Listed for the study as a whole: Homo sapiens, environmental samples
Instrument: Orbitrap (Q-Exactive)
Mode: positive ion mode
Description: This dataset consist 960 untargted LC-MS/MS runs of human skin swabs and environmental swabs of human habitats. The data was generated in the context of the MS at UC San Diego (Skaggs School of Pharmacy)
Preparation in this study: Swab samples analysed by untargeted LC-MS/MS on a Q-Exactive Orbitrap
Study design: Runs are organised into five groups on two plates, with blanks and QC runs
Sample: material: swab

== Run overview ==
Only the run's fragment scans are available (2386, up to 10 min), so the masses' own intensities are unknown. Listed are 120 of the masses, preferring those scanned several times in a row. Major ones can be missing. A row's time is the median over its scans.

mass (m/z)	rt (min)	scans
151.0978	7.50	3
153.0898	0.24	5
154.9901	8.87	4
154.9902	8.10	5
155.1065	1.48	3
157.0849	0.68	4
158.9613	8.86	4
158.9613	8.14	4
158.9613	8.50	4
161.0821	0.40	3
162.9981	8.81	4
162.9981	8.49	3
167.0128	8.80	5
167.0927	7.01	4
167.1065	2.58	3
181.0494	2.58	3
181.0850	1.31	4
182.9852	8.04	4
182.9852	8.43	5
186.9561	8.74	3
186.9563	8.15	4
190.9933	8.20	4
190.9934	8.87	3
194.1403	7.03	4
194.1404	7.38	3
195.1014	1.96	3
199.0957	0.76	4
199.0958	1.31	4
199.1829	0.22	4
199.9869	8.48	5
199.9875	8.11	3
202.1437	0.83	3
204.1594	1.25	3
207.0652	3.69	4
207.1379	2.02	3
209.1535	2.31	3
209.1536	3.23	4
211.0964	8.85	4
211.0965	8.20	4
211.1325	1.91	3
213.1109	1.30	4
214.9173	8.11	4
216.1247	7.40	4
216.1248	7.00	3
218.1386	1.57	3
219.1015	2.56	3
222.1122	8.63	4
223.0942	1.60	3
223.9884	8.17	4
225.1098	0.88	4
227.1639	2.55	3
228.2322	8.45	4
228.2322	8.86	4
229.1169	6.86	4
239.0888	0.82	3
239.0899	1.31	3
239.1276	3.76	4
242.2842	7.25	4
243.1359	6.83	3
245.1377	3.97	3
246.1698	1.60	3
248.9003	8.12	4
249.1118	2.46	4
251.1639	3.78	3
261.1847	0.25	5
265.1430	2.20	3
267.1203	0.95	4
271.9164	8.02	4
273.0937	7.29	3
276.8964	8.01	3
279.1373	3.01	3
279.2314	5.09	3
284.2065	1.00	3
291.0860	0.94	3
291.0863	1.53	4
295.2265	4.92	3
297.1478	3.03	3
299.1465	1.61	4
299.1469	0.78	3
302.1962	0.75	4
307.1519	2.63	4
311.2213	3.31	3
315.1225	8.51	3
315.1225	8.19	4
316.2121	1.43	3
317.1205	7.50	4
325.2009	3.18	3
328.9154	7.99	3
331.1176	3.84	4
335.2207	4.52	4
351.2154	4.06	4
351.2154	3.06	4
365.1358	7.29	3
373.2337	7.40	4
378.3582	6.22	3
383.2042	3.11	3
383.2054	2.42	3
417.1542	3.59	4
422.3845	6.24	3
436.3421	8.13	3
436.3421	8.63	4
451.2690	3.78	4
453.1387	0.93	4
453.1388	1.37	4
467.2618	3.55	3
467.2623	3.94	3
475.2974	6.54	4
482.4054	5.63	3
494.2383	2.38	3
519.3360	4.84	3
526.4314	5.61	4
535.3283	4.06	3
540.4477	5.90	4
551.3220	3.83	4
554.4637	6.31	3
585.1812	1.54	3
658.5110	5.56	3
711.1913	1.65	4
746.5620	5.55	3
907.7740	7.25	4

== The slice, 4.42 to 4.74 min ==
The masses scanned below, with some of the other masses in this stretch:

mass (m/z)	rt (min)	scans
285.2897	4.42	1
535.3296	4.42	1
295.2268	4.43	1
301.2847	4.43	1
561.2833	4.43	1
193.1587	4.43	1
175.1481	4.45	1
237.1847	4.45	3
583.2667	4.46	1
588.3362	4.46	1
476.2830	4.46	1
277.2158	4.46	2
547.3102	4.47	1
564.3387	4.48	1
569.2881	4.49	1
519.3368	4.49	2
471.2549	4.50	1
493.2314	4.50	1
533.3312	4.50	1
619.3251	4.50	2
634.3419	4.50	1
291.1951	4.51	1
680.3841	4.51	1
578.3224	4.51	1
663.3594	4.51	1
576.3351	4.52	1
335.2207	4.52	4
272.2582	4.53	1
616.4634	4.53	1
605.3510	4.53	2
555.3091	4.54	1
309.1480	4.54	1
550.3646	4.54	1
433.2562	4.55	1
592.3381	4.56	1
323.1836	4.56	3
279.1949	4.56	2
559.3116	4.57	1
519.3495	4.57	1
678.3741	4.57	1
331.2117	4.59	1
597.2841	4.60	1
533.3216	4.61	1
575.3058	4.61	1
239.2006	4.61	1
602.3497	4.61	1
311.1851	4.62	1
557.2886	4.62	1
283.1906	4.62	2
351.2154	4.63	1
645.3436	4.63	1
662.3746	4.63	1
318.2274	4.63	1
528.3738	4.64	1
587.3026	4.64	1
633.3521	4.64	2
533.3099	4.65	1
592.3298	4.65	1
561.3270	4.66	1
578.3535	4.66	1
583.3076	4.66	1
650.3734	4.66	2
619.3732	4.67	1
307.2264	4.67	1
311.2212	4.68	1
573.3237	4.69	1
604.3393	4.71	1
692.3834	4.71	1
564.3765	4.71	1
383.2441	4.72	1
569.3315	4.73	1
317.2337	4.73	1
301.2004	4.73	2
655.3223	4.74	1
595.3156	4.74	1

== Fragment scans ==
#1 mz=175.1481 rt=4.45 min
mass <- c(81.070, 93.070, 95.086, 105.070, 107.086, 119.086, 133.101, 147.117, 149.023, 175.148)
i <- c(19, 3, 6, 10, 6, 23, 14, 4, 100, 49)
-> The ion is C13H19+. This ion alone may not settle the call.

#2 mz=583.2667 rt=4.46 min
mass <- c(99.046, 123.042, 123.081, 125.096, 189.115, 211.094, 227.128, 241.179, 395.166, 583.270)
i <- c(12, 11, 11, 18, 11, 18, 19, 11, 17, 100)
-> No confident formula. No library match.

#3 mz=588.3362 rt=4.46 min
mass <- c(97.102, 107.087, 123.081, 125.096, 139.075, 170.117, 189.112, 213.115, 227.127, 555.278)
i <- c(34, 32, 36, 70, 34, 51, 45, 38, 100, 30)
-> Ion formula probably C29H50NO11+. This ion alone may not settle the call. (p = 0.65).
Peak assignments: 97.102 = C7H13+; 139.075 = C8H11O2+; 170.117 = C9H16NO2+; 189.112 = C9H17O4+; 213.115 = C14H15NO+•; 227.127 = C12H19O4+

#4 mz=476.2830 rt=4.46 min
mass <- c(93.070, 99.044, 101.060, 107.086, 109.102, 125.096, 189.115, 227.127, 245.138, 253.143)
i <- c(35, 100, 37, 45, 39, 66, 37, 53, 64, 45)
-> Ion formula probably C23H42NO9+. This scan alone may not settle the call. (p = 0.70).
Peak assignments: 93.070 = C7H9+; 99.044 = C5H7O2+; 101.060 = C5H9O2+; 107.086 = C8H11+; 109.102 = C8H13+; 189.115 = C12H15NO+•; 227.127 = C12H19O4+; 245.138 = C12H21O5+; 253.143 = C14H21O4+

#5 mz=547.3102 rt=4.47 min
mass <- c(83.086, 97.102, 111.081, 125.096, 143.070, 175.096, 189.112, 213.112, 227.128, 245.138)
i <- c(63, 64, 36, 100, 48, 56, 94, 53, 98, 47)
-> Ion formula probably C27H47O11+.
Peak assignments: 83.086 = C6H11+; 97.102 = C7H13+; 111.081 = C7H11O+; 143.070 = C7H11O3+; 175.096 = C8H15O4+; 189.112 = C9H17O4+; 213.112 = C11H17O4+; 227.128 = C12H19O4+; 245.138 = C12H21O5+

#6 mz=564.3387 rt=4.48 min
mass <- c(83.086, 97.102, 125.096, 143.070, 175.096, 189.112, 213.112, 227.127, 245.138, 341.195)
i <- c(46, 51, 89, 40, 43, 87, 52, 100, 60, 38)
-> Ion formula probably C27H50NO11+.
Peak assignments: 83.086 = C6H11+; 97.102 = C7H13+; 143.070 = C7H11O3+; 175.096 = C8H15O4+; 189.112 = C9H17O4+; 213.112 = C11H17O4+; 227.127 = C12H19O4+; 245.138 = C12H21O5+; 341.195 = C18H29O6+

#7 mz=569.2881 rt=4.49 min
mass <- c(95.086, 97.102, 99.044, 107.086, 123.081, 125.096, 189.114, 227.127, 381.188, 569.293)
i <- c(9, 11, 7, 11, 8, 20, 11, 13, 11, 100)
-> Small ions: 107.086 C8H11+, 99.044 C5H7O2+, 97.102 C7H13+, 95.086 C7H11+. No confident formula. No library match.

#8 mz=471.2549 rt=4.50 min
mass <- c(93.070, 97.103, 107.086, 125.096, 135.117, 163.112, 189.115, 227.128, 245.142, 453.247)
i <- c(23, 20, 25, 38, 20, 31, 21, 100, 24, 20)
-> Small ions: 163.112 C11H15O+, 135.117 C10H15+, 107.086 C8H11+, 93.070 C7H9+. No confident formula. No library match.

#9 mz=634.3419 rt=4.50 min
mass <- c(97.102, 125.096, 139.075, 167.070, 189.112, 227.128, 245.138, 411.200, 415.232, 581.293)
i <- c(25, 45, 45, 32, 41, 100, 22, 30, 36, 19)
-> Ion formula probably C30H52NO13+. (p = 0.69).
Peak assignments: 97.102 = C7H13+; 139.075 = C8H11O2+; 167.070 = C9H11O3+; 189.112 = C9H17O4+; 227.128 = C12H19O4+; 245.138 = C12H21O5+; 415.232 = C21H35O8+

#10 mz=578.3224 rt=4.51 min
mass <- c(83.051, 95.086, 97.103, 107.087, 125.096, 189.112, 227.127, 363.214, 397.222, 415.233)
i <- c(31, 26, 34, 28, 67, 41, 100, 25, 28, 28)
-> Small ions: 95.086 C7H11+. No confident formula. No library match.

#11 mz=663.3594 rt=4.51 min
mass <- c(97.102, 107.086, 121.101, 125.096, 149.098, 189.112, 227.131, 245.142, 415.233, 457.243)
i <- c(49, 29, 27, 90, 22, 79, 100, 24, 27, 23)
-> Ion C32H55O14+, likely [M+H]+ of C32H54O14; structure open. (p = 0.89).
Peak assignments: 97.102 = C7H13+; 107.086 = C8H11+; 121.101 = C9H13+; 189.112 = C9H17O4+; 415.233 = C21H35O8+; 457.243 = C23H37O9+

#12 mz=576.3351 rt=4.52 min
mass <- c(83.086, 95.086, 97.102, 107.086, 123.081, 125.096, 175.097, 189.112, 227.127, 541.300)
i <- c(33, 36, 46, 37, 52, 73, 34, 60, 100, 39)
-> Neutral losses: H2O + NH3 to 541.300. Small ions: 107.086 C8H11+, 97.102 C7H13+, 95.086 C7H11+, 83.086 C6H11+. Formula candidates: C32H50NO6S+, score 0.21. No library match.

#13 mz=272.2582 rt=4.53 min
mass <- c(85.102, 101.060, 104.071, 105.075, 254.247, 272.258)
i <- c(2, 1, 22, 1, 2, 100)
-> [M+H]+ of C16H33NO2; probably 2-(Dodecyldimethylammonio)acetate, CCCCCCCCCCCC[N+](C)(C)CC(=O)[O-] or a near isomer. (p = 0.78).
Peak assignments: 85.102 = C6H13+; 101.060 = C5H9O2+; 104.071 = C4H10NO2+; 254.247 = C16H32NO+; 272.258 = C16H34NO2+ (precursor)

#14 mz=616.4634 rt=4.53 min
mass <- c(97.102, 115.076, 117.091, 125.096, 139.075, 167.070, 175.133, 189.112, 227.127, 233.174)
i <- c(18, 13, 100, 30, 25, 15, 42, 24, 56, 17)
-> [M+NH4]+ of C30H62O11; probably PPG (10), CC(O)COC(C)COC(C)COC(C)COC(C)COC(C)COC(C)COC(C)COC(C)COC(C)CO or a near isomer. (p = 0.82). Likely class: Organooxygen compounds. This scan alone may not settle the call.
Chance of each structure for C30H62O11 [M+NH4]+: PPG (10), CC(O)COC(C)COC(C)COC(C)COC(C)COC(C)COC(C)COC(C)COC(C)COC(C)CO 0.38; CC(O)COC(C)COC(C)COC(C)COC(C)COCC(C)OCC(C)OCC(C)OCC(C)OCC(C)O 0.04; not listed 0.58
Peak assignments: 97.102 = C7H13+; 115.076 = C6H11O2+; 117.091 = C6H13O2+; 139.075 = C8H11O2+; 167.070 = C9H11O3+; 175.133 = C9H19O3+; 189.112 = C9H17O4+; 227.127 = C12H19O4+; 233.174 = C12H25O4+

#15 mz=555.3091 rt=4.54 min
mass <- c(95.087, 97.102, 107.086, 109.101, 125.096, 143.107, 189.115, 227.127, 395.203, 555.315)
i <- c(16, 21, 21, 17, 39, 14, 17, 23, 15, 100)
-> Small ions: 143.107 C8H15O2+, 109.101 C8H13+, 107.086 C8H11+, 97.102 C7H13+. No confident formula. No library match.

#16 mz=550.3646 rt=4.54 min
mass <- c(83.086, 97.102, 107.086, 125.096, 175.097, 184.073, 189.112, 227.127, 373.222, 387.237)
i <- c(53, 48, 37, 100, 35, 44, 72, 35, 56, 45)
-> Small ions: 107.086 C8H11+, 97.102 C7H13+, 83.086 C6H11+. No confident formula. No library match.

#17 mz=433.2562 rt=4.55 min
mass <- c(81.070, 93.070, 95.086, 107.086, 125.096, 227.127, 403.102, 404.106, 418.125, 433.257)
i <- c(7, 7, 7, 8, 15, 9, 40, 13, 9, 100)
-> Ion C23H38NaO6+, likely [M+Na]+ of C23H38O6; structure open. This ion alone may not settle the call. (p = 0.83).
Peak assignments: 81.070 = C6H9+; 93.070 = C7H9+; 95.086 = C7H11+; 107.086 = C8H11+; 227.127 = C12H19O4+; 433.257 = C23H38NaO6+ (precursor)

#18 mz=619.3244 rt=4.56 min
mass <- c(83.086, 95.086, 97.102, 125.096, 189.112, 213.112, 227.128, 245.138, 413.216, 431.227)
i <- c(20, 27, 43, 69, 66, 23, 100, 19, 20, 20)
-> Small ions: 97.102 C7H13+, 95.086 C7H11+, 83.086 C6H11+. No confident formula. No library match.

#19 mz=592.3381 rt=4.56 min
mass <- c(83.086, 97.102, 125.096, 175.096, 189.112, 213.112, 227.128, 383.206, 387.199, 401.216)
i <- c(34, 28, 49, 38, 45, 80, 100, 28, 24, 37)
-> Small ions: 97.102 C7H13+, 83.086 C6H11+. No confident formula. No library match.

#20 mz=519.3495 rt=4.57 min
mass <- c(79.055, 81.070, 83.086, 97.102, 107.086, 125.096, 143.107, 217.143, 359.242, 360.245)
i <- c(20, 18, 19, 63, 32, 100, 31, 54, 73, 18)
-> Ion formula probably C27H51O9+.
Peak assignments: 79.055 = C6H7+; 81.070 = C6H9+; 83.086 = C6H11+; 97.102 = C7H13+; 107.086 = C8H11+; 143.107 = C8H15O2+; 217.143 = C11H21O4+; 359.242 = C19H35O6+

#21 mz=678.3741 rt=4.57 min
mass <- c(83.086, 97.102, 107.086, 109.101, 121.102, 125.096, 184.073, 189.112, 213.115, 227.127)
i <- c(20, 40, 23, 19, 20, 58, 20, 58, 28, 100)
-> Small ions: 121.102 C9H13+, 109.101 C8H13+, 107.086 C8H11+, 97.102 C7H13+, 83.086 C6H11+. No confident formula. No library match.

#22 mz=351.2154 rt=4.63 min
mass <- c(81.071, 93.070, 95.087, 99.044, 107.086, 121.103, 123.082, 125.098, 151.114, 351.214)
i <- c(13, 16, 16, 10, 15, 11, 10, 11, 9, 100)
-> Ion formula probably C18H32NaO5+.

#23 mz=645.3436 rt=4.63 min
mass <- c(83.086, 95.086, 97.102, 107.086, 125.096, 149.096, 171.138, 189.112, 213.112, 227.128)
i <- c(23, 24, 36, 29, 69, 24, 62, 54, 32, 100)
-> Small ions: 171.138 C10H19O2+, 149.096 C10H13O+, 107.086 C8H11+, 97.102 C7H13+, 95.086 C7H11+, 83.086 C6H11+. Formula candidates: C39H49O8+, score 0.09. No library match.

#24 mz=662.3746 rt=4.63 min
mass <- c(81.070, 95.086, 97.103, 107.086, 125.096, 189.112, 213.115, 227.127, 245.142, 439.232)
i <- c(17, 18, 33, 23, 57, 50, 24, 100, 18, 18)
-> Ion formula probably C32H56NO13+. This scan alone may not settle the call. (p = 0.70).
Peak assignments: 81.070 = C6H9+; 95.086 = C7H11+; 107.086 = C8H11+; 189.112 = C9H17O4+; 213.115 = C14H15NO+•; 227.127 = C12H19O4+; 245.142 = C15H19NO2+•; 439.232 = C23H35O8+

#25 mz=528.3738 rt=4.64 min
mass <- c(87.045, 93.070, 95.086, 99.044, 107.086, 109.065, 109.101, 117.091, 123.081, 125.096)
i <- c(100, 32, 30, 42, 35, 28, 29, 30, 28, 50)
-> Ion C25H54NO10+, likely [M+NH4]+ of C25H50O10; structure open. This scan alone may not settle the call. (p = 0.84).
Peak assignments: 87.045 = C4H7O2+; 93.070 = C7H9+; 95.086 = C7H11+; 99.044 = C5H7O2+; 107.086 = C8H11+; 109.065 = C7H9O+; 109.101 = C8H13+; 117.091 = C6H13O2+

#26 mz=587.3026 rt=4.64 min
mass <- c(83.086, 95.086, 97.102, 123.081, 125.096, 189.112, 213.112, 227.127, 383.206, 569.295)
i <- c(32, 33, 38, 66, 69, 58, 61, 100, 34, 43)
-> Small ions: 97.102 C7H13+, 95.086 C7H11+, 83.086 C6H11+. Formula candidates: C27H48NaO12+, score 0.25. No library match.

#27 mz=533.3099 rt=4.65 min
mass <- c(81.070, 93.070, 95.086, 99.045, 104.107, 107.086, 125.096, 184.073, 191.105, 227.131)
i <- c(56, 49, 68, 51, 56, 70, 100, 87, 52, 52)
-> Small ions: 107.086 C8H11+, 104.107 C5H14NO+, 99.045 C5H7O2+, 95.086 C7H11+, 93.070 C7H9+, 81.070 C6H9+. No confident formula. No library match.

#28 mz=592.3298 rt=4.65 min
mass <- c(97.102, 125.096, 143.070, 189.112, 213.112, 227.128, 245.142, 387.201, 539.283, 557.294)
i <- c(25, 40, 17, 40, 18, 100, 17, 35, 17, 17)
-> Ion formula probably C28H50NO12+.
Peak assignments: 97.102 = C7H13+; 143.070 = C7H11O3+; 189.112 = C9H17O4+; 213.112 = C11H17O4+; 227.128 = C12H19O4+; 245.142 = C15H19NO2+•; 387.201 = C19H31O8+

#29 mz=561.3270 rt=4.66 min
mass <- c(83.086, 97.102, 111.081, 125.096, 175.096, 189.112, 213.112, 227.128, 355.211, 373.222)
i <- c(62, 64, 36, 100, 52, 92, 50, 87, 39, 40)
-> Ion formula probably C28H49O11+.
Peak assignments: 83.086 = C6H11+; 97.102 = C7H13+; 111.081 = C7H11O+; 175.096 = C8H15O4+; 189.112 = C9H17O4+; 213.112 = C11H17O4+; 227.128 = C12H19O4+; 355.211 = C19H31O6+; 373.222 = C19H33O7+

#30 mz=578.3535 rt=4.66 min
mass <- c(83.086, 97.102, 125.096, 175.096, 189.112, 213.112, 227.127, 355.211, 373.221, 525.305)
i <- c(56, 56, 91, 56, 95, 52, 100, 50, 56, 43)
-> Ion formula probably C28H52NO11+.
Peak assignments: 83.086 = C6H11+; 97.102 = C7H13+; 175.096 = C8H15O4+; 189.112 = C9H17O4+; 213.112 = C11H17O4+; 227.127 = C12H19O4+; 355.211 = C19H31O6+; 373.221 = C19H33O7+; 525.305 = C28H45O9+

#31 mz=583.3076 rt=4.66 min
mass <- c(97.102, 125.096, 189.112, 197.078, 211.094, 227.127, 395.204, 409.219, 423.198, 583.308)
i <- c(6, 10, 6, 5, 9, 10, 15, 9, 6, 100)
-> Ion formula probably C28H48NaO11+. (p = 0.57).
Peak assignments: 97.102 = C7H13+; 189.112 = C9H17O4+; 197.078 = C8H14NaO4+; 211.094 = C9H16NaO4+; 227.127 = C12H19O4+; 395.204 = C19H32NaO7+; 409.219 = C20H34NaO7+; 423.198 = C20H32NaO8+; 583.308 = C28H48NaO11+ (precursor)

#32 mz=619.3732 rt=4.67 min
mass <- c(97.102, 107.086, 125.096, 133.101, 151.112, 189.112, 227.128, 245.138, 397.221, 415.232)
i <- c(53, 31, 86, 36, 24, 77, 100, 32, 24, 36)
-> Small ions: 151.112 C10H15O+, 133.101 C10H13+, 107.086 C8H11+, 97.102 C7H13+. No confident formula. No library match.

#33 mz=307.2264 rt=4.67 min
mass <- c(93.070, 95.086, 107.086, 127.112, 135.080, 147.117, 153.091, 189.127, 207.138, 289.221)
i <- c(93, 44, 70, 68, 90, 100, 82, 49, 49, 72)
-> Ion C19H31O3+, likely [M+H]+ of C19H30O3; structure open. (p = 0.80).
Peak assignments: 93.070 = C7H9+; 95.086 = C7H11+; 107.086 = C8H11+; 127.112 = C8H15O+; 147.117 = C11H15+; 153.091 = C9H13O2+; 189.127 = C13H17O+; 207.138 = C13H19O2+

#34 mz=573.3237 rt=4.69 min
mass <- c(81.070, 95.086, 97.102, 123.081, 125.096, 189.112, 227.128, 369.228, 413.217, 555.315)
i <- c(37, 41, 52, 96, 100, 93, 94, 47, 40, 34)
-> Ion formula probably C25H45N6O9+. The call may need more than this one scan. (p = 0.59).
Peak assignments: 81.070 = C6H9+; 95.086 = C7H11+; 97.102 = C7H13+; 189.112 = C9H17O4+; 227.128 = C12H19O4+; 369.228 = C20H33O6+; 413.217 = C21H33O8+; 555.315 = C25H43N6O8+

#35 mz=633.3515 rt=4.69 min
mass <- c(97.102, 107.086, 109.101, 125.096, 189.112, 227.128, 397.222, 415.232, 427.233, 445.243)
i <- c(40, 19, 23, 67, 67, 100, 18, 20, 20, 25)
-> Small ions: 109.101 C8H13+, 107.086 C8H11+, 97.102 C7H13+. No confident formula. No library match.

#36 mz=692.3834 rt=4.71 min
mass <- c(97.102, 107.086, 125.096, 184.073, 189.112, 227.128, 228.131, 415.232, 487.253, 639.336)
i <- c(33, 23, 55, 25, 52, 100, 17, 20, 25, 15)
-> Ion C33H58NO14+, likely [M+NH4]+ of C33H54O14; structure open. This scan alone may not settle the call. (p = 0.75).
Peak assignments: 97.102 = C7H13+; 107.086 = C8H11+; 189.112 = C9H17O4+; 227.128 = C12H19O4+; 415.232 = C21H35O8+; 487.253 = C24H39O10+; 639.336 = C33H51O12+

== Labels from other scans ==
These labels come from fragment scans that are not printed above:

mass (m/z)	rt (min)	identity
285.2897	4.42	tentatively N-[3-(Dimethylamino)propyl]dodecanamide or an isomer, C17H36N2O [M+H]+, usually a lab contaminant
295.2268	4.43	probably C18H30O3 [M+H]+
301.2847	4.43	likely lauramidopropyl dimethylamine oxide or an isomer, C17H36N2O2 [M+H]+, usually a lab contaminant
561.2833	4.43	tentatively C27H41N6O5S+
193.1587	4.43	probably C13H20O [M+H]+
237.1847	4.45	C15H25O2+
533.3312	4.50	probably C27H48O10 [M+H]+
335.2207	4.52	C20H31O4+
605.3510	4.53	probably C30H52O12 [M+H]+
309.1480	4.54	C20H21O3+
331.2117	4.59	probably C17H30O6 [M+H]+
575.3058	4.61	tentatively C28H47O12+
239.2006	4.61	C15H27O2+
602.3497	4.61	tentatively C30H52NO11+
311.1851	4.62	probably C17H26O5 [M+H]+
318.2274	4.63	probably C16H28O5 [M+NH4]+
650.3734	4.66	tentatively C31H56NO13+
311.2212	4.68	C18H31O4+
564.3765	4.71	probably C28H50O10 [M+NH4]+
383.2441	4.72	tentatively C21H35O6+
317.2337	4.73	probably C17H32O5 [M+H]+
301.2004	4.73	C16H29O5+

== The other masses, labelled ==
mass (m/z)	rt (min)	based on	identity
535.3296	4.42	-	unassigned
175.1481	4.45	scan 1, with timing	probably [M+H-H2O]+ of the molecule that gives 193.1587 (C13H20O)
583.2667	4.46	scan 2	unassigned
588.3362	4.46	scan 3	tentatively C29H50NO11+
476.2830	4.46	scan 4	tentatively C23H42NO9+
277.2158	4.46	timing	probably [M+H-H2O]+ of the molecule that gives 295.2268 (C18H30O3)
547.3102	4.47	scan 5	tentatively C27H47O11+
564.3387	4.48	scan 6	tentatively C27H50NO11+
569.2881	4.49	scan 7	unassigned
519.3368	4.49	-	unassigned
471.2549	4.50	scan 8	unassigned
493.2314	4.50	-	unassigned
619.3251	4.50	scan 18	unassigned
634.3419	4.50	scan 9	tentatively C30H52NO13+
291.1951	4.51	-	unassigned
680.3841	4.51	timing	probably [M+NH4]+ of the molecule that gives 663.3594 (C32H54O14)
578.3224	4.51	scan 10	unassigned
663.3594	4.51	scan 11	probably C32H54O14 [M+H]+
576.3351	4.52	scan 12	unassigned
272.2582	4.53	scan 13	likely 2-(Dodecyldimethylammonio)acetate or an isomer, C16H33NO2 [M+H]+, usually a lab contaminant
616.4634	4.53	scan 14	likely PPG (10) or an isomer, C30H62O11 [M+NH4]+, usually a lab contaminant
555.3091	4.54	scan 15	unassigned
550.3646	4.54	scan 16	unassigned
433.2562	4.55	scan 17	probably C23H38O6 [M+Na]+
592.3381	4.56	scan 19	unassigned
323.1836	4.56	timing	probably [M+Na]+ of the molecule that gives 318.2274 (C16H28O5)
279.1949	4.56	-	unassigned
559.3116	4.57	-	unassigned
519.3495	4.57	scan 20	tentatively C27H51O9+
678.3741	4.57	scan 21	unassigned
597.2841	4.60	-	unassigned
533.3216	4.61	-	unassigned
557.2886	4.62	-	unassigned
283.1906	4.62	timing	probably [M+H-H2O]+ of the molecule that gives 318.2274 (C16H28O5)
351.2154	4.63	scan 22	tentatively C18H32NaO5+
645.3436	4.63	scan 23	unassigned
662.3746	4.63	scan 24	tentatively C32H56NO13+
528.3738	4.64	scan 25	probably C25H50O10 [M+NH4]+
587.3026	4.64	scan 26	unassigned
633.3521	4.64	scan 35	unassigned
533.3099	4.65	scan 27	unassigned
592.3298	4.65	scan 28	tentatively C28H50NO12+
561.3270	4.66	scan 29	tentatively C28H49O11+
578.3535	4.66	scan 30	tentatively C28H52NO11+
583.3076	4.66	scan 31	tentatively C28H48NaO11+
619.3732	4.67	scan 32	unassigned
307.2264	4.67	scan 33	probably C19H30O3 [M+H]+
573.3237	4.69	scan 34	tentatively C25H45N6O9+
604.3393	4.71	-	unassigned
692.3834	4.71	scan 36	probably C33H54O14 [M+NH4]+
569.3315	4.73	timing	probably [M+Na]+ of the molecule that gives 564.3765 (C28H50O10)
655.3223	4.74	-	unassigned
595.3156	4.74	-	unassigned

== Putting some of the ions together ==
- At 4.43 min, 2 masses probably come from one molecule, C18H30O3: 295.2268 [M+H]+ and 277.2158 [M+H-H2O]+.
- At 4.43 min, 2 masses probably come from one molecule, C13H20O: 193.1587 [M+H]+ and 175.1481 [M+H-H2O]+.
- At 4.51 min, 2 masses probably come from one molecule, C32H54O14: 663.3594 [M+H]+ and 680.3841 [M+NH4]+.
- At 4.63 min, 3 masses probably come from one molecule, C16H28O5: 318.2274 [M+NH4]+, 323.1836 [M+Na]+ and 283.1906 [M+H-H2O]+.
- At 4.71 min, 2 masses probably come from one molecule, C28H50O10: 564.3765 [M+NH4]+ and 569.3315 [M+Na]+.